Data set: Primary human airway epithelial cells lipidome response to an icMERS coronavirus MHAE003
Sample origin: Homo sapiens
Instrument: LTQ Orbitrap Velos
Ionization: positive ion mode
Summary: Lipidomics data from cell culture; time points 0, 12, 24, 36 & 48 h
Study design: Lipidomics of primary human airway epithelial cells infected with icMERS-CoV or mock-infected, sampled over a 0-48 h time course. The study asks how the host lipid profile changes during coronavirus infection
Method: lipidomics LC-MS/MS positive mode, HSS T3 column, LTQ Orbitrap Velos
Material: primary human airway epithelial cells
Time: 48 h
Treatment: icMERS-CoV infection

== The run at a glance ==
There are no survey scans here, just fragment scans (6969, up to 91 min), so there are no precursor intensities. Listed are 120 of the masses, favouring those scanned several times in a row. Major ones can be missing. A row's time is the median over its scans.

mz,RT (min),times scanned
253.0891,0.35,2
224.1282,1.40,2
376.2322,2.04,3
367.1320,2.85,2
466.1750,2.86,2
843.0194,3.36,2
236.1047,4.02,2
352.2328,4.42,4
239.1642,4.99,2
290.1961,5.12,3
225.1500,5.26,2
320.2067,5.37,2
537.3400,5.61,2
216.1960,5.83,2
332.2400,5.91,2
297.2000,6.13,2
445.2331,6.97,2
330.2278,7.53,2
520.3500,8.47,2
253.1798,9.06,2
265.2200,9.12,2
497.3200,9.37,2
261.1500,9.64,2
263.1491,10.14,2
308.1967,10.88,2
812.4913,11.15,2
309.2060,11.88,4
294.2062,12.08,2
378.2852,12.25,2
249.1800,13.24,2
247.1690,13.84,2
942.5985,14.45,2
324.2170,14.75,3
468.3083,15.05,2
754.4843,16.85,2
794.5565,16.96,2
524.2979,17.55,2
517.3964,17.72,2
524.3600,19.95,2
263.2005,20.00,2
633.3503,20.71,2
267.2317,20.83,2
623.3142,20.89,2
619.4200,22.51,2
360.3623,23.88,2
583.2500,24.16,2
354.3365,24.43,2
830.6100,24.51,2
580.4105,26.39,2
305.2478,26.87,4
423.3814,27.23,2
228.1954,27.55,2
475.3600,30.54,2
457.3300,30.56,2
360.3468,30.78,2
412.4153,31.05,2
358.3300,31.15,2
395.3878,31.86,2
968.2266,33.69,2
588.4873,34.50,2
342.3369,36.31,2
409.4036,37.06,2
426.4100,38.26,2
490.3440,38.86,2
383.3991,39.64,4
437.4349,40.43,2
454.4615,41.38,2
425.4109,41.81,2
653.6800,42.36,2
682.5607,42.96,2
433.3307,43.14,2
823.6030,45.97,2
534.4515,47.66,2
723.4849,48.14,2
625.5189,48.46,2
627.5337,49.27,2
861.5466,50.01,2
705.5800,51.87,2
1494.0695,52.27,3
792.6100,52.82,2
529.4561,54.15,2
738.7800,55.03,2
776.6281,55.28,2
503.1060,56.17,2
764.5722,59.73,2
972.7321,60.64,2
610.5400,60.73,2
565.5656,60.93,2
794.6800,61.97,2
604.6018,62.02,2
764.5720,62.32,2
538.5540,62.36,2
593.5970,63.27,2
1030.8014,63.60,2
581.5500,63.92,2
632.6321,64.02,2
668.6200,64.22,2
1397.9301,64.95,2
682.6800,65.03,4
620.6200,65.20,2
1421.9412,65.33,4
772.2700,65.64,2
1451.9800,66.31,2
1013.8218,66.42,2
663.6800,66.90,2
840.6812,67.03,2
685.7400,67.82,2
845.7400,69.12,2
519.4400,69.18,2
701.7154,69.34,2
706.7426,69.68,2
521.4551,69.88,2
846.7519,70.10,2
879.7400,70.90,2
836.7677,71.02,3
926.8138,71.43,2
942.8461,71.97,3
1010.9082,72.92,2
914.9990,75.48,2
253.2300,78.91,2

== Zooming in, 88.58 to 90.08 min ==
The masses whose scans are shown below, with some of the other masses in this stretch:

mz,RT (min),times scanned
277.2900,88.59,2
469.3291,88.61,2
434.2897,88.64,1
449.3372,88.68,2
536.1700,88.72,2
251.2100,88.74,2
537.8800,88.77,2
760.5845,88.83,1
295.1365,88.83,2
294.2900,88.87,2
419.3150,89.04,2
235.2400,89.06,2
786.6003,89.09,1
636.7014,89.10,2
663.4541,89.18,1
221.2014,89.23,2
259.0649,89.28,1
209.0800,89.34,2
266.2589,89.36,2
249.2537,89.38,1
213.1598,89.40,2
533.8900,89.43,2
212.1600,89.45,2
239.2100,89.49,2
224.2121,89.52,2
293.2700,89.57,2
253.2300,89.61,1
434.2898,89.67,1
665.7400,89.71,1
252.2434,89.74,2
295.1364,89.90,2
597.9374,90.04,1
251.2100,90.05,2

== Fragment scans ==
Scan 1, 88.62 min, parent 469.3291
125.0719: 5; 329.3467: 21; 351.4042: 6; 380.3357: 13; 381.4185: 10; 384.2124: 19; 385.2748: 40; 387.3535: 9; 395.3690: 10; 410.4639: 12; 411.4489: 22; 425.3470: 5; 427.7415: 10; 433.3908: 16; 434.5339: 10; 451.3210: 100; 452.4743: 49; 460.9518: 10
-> Tentative composition C30H45O4+.

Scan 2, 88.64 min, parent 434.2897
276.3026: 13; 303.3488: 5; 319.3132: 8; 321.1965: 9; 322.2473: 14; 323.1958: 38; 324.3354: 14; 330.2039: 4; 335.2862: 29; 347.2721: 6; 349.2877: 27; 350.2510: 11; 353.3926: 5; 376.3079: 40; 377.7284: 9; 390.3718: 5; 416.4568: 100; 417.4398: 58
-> Tentative composition C25H40NO5+. Some main peaks are unassigned, so the spectrum may be mixed.

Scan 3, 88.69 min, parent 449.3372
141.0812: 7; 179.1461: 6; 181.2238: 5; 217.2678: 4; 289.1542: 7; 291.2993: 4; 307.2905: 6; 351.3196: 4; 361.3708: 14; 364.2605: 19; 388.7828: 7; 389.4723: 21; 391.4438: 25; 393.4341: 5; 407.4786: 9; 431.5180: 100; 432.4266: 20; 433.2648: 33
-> Tentative composition C26H45N2O4+. A better scan would help confirm this. Some main peaks are unassigned, so the spectrum may be mixed.

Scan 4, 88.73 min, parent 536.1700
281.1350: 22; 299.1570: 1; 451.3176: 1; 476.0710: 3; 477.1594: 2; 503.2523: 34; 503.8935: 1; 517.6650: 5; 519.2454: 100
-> Likely siloxane background ion. A better scan would help confirm this.

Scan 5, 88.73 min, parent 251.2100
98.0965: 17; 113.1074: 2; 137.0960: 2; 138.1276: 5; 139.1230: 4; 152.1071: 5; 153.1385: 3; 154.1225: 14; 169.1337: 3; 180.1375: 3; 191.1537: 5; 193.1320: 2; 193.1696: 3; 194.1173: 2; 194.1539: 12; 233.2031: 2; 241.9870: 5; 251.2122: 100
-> Candidate ion formulas, none certain: C15H27N2O+, score 0.83. If right, neutral C15H26N2O, [M+H]+. If C15H27N2O+: assigned ions: 194.1539 C12H20NO+, 193.1696 C12H21N2+, 191.1537 C12H19N2+, 180.1375 C11H18NO+, 169.1337 C9H17N2O+, 154.1225 C9H16NO+, 153.1385 C9H17N2+, 152.1071 C9H14NO+, 139.1230 C8H15N2+, 138.1276 C9H16N+, 137.0960 C9H13O+, 113.1074 C6H13N2+, 98.0965 C6H12N+. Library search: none.

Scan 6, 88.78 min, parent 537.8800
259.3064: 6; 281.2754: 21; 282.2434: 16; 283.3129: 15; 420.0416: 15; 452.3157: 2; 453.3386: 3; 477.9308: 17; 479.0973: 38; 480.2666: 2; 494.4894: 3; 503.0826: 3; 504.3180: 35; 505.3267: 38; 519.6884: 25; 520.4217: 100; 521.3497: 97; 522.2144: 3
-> Likely inorganic or metal-containing ion. A better scan would help confirm this.

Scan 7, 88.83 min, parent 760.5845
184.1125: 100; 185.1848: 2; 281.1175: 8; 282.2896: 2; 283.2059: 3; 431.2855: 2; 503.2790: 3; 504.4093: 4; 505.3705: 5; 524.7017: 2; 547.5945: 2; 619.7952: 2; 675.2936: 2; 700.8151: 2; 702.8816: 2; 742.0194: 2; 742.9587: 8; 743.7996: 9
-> Tentatively the lipid PC 34:1 (C42H82NO8P, [M+H]+).
Peak formulas, by exact mass: 184.1125 C13H14N+; 281.1175 C18H17O3+

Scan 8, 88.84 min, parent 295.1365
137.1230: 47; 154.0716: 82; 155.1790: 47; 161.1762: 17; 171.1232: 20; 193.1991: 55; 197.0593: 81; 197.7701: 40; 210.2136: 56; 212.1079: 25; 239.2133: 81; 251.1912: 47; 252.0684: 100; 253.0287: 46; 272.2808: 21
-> Low-mass fragments fit 171.1232 C7H15N4O+. Formula: undetermined. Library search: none.

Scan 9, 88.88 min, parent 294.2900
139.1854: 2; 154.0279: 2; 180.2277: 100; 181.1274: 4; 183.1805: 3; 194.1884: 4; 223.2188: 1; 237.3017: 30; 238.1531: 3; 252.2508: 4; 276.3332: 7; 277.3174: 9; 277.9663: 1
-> The ion is C18H36N3+. A better scan would help confirm this. Some main peaks are unassigned, so the spectrum may be mixed.

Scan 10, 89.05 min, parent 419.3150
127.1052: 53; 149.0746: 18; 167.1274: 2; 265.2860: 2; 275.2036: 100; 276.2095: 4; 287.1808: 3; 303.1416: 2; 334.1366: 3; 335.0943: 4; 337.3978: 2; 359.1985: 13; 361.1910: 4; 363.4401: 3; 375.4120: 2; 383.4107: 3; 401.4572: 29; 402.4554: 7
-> Tentative composition C26H43O4+. A better scan would help confirm this. Some main peaks are unassigned, so the spectrum may be mixed.

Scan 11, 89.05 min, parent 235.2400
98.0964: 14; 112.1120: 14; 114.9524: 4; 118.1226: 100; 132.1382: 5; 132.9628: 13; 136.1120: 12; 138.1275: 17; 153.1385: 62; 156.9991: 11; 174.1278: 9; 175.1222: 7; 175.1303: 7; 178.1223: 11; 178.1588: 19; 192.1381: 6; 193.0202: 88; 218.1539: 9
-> The ion at 118.1226 would be the monomer if this is a proton-bound dimer. Formula: undetermined. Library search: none.

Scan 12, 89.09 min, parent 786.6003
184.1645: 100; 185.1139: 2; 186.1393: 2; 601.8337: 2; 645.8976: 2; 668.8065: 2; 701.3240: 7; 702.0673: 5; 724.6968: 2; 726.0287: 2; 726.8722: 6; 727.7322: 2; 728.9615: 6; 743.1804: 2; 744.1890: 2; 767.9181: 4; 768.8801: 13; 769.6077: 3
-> Tentative composition C44H85NO8P+. Some main peaks are unassigned, so the spectrum may be mixed.

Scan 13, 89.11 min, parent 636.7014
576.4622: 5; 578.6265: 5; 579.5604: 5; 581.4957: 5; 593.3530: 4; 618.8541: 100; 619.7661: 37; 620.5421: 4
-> Tentative composition C43H90NO+.

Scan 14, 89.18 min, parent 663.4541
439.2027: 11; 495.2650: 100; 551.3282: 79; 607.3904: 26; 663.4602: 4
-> Likely Tris(2,4-di-tert-butylphenyl)phosphate, CC(C)(C)c1ccc(OP(=O)(Oc2ccc(C(C)(C)C)cc2C(C)(C)C)Oc2ccc(C(C)(C)C)cc2C(C)(C)C)c(C(C)(C)C)c1 (C42H63O4P, [M+H]+). Class: Organic phosphoric acids and derivatives.
Ranked candidates for C42H63O4P [M+H]+: Tris(2,4-di-tert-butylphenyl)phosphate, CC(C)(C)c1ccc(OP(=O)(Oc2ccc(C(C)(C)C)cc2C(C)(C)C)Oc2ccc(C(C)(C)C)cc2C(C)(C)C)c(C(C)(C)C)c1 80%; tris(3,5-ditert-butylphenyl) phosphate, CC(C)(C)c1cc(OP(=O)(Oc2cc(C(C)(C)C)cc(C(C)(C)C)c2)Oc2cc(C(C)(C)C)cc(C(C)(C)C)c2)cc(C(C)(C)C)c1 4%; not listed 16%
Peak formulas, by exact mass: 439.2027 C26H32O4P+; 495.2650 C30H40O4P+; 551.3282 C34H48O4P+; 607.3904 C38H56O4P+; 663.4602 precursor

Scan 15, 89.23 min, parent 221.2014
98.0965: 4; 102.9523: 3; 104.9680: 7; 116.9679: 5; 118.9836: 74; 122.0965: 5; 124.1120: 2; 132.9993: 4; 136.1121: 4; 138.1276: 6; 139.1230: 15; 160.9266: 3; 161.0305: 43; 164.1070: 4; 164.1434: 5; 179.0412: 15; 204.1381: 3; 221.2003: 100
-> Low-mass fragments fit 164.1434 C11H18N+, 139.1230 C8H15N2+, 138.1276 C9H16N+, 136.1121 C9H14N+, 122.0965 C8H12N+. Formula: undetermined. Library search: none.

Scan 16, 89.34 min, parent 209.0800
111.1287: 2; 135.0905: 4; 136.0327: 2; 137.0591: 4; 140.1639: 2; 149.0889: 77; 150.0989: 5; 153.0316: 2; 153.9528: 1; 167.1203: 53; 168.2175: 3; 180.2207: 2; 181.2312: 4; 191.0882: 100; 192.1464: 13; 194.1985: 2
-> Tentative composition C11H13O4+. A better scan would help confirm this. Some main peaks are unassigned, so the spectrum may be mixed.

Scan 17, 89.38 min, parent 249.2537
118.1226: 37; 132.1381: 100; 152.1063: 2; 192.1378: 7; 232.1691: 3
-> Low-mass fragments fit 132.1381 C7H18NO+, 118.1226 C6H16NO+. Formula: undetermined. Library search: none.

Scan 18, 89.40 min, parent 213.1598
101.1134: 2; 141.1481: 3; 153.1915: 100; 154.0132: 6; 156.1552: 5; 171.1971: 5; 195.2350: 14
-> Tentative composition C11H21N2O2+. Some main peaks are unassigned, so the spectrum may be mixed.

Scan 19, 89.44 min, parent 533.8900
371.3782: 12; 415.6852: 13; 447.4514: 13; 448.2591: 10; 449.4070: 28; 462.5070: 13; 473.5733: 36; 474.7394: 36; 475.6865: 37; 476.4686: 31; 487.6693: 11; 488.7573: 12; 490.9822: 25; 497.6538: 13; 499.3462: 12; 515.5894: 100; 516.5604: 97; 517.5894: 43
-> Likely inorganic or metal-containing ion.

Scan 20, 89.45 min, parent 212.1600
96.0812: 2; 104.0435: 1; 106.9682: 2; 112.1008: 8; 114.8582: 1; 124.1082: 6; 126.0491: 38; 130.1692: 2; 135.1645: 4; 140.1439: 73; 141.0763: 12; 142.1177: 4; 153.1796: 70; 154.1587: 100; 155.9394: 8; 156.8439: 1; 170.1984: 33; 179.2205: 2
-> Formula: undetermined. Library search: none.

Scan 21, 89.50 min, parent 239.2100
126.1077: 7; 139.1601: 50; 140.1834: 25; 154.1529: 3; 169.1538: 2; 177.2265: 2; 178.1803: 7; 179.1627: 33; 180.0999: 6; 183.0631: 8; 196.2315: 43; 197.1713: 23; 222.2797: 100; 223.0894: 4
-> The ion is C14H27N2O+. A better scan would help confirm this. Some main peaks are unassigned, so the spectrum may be mixed.

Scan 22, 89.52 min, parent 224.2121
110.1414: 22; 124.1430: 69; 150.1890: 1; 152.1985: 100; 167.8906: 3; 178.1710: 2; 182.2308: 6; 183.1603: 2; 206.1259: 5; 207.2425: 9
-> The ion is C13H26N3+. A better scan would help confirm this. Some main peaks are unassigned, so the spectrum may be mixed.

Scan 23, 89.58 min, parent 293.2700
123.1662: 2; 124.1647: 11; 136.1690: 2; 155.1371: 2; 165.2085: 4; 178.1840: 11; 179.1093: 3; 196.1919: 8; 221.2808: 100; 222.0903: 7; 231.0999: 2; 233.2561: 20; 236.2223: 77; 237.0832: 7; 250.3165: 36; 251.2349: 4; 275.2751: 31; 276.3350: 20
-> The ion is C17H33N4+. A better scan would help confirm this. Some main peaks are unassigned, so the spectrum may be mixed.

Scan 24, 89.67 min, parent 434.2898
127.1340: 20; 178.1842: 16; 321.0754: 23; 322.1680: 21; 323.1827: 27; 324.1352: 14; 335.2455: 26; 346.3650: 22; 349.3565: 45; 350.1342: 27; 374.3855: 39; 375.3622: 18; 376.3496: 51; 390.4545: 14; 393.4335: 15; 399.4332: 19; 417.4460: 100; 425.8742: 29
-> Tentative composition C25H40NO5+. A better scan would help confirm this. Some main peaks are unassigned, so the spectrum may be mixed.

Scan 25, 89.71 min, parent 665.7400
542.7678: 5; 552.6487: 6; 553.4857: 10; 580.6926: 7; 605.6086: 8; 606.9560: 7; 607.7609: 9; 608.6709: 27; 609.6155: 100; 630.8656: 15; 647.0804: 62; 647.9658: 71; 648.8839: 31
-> Likely inorganic or metal-containing ion.

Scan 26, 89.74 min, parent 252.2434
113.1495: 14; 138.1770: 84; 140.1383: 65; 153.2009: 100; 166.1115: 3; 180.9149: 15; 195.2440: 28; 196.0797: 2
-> The ion is C15H30N3+. A better scan would help confirm this. Some main peaks are unassigned, so the spectrum may be mixed.

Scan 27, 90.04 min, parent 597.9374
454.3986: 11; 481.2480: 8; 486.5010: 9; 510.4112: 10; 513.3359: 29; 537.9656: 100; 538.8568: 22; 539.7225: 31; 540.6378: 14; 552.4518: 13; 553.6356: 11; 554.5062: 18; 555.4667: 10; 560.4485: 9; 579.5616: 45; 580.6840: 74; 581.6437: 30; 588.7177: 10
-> Likely inorganic or metal-containing ion.

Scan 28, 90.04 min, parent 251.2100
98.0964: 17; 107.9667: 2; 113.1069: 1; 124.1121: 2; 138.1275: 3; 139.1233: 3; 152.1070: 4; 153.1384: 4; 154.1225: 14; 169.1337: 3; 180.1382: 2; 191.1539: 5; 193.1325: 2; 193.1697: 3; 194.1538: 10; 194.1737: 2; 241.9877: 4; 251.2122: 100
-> Candidate ion formulas, none certain: C15H27N2O+, score 0.57. If right, neutral C15H26N2O, [M+H]+. If C15H27N2O+: assigned product ions: 194.1538 C12H20NO+, 193.1697 C12H21N2+, 193.1325 C11H17N2O+, 191.1539 C12H19N2+, 180.1382 C11H18NO+, 169.1337 C9H17N2O+, 154.1225 C9H16NO+, 153.1384 C9H17N2+, 152.1070 C9H14NO+, 139.1233 C8H15N2+, 138.1275 C9H16N+, 124.1121 C8H14N+, 113.1069 C6H13N2+, 98.0964 C6H12N+. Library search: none.

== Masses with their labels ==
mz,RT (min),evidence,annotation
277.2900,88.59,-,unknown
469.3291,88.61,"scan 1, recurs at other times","tentatively C30H45O4+ (perhaps background, or a peak's tail)"
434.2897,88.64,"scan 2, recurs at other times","tentatively C25H40NO5+ (the spectrum may be mixed) (perhaps background, or a peak's tail)"
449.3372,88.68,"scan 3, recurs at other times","tentatively C26H45N2O4+ (the spectrum may be mixed) (perhaps background, or a peak's tail)"
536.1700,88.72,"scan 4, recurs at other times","probably a siloxane background ion (perhaps background, or a peak's tail)"
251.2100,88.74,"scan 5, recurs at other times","unknown (perhaps background, or a peak's tail)"
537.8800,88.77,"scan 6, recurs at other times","probably an inorganic or metal-containing ion (perhaps background, or a peak's tail)"
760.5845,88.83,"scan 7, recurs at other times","tentatively PC 34:1, C42H82NO8P [M+H]+ (perhaps background, or a peak's tail)"
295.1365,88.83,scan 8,unknown
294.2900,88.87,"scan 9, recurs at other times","probably C18H36N3+ (the spectrum may be mixed) (perhaps background, or a peak's tail)"
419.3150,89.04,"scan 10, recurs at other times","tentatively C26H43O4+ (the spectrum may be mixed) (perhaps background, or a peak's tail)"
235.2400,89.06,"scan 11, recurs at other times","unknown (perhaps background, or a peak's tail)"
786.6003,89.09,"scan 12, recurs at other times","tentatively C44H85NO8P+ (the spectrum may be mixed) (perhaps background, or a peak's tail)"
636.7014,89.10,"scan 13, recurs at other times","tentatively C43H90NO+ (perhaps background, or a peak's tail)"
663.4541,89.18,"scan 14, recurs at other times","likely Tris(2,4-di-tert-butylphenyl)phosphate, C42H63O4P [M+H]+, usually a lab contaminant (perhaps background, or a peak's tail)"
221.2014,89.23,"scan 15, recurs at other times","unknown (perhaps background, or a peak's tail)"
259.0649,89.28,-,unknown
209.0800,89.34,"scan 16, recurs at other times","tentatively C11H13O4+ (the spectrum may be mixed) (perhaps background, or a peak's tail)"
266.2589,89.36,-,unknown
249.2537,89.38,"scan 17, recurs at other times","unknown (perhaps background, or a peak's tail)"
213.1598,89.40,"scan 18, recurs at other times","tentatively C11H21N2O2+ (the spectrum may be mixed) (perhaps background, or a peak's tail)"
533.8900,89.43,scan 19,probably an inorganic or metal-containing ion
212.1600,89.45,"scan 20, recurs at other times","unknown (perhaps background, or a peak's tail)"
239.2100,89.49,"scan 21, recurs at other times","probably C14H27N2O+ (the spectrum may be mixed) (perhaps background, or a peak's tail)"
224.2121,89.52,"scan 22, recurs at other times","probably C13H26N3+ (the spectrum may be mixed) (perhaps background, or a peak's tail)"
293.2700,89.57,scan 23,probably C17H33N4+ (the spectrum may be mixed)
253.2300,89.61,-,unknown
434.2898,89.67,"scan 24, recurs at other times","tentatively C25H40NO5+ (the spectrum may be mixed) (perhaps background, or a peak's tail)"
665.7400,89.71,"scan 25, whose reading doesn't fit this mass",unknown
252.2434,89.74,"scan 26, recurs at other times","probably C15H30N3+ (the spectrum may be mixed) (perhaps background, or a peak's tail)"
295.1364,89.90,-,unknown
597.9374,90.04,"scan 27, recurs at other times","probably an inorganic or metal-containing ion (perhaps background, or a peak's tail)"
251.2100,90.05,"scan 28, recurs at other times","unknown (perhaps background, or a peak's tail)"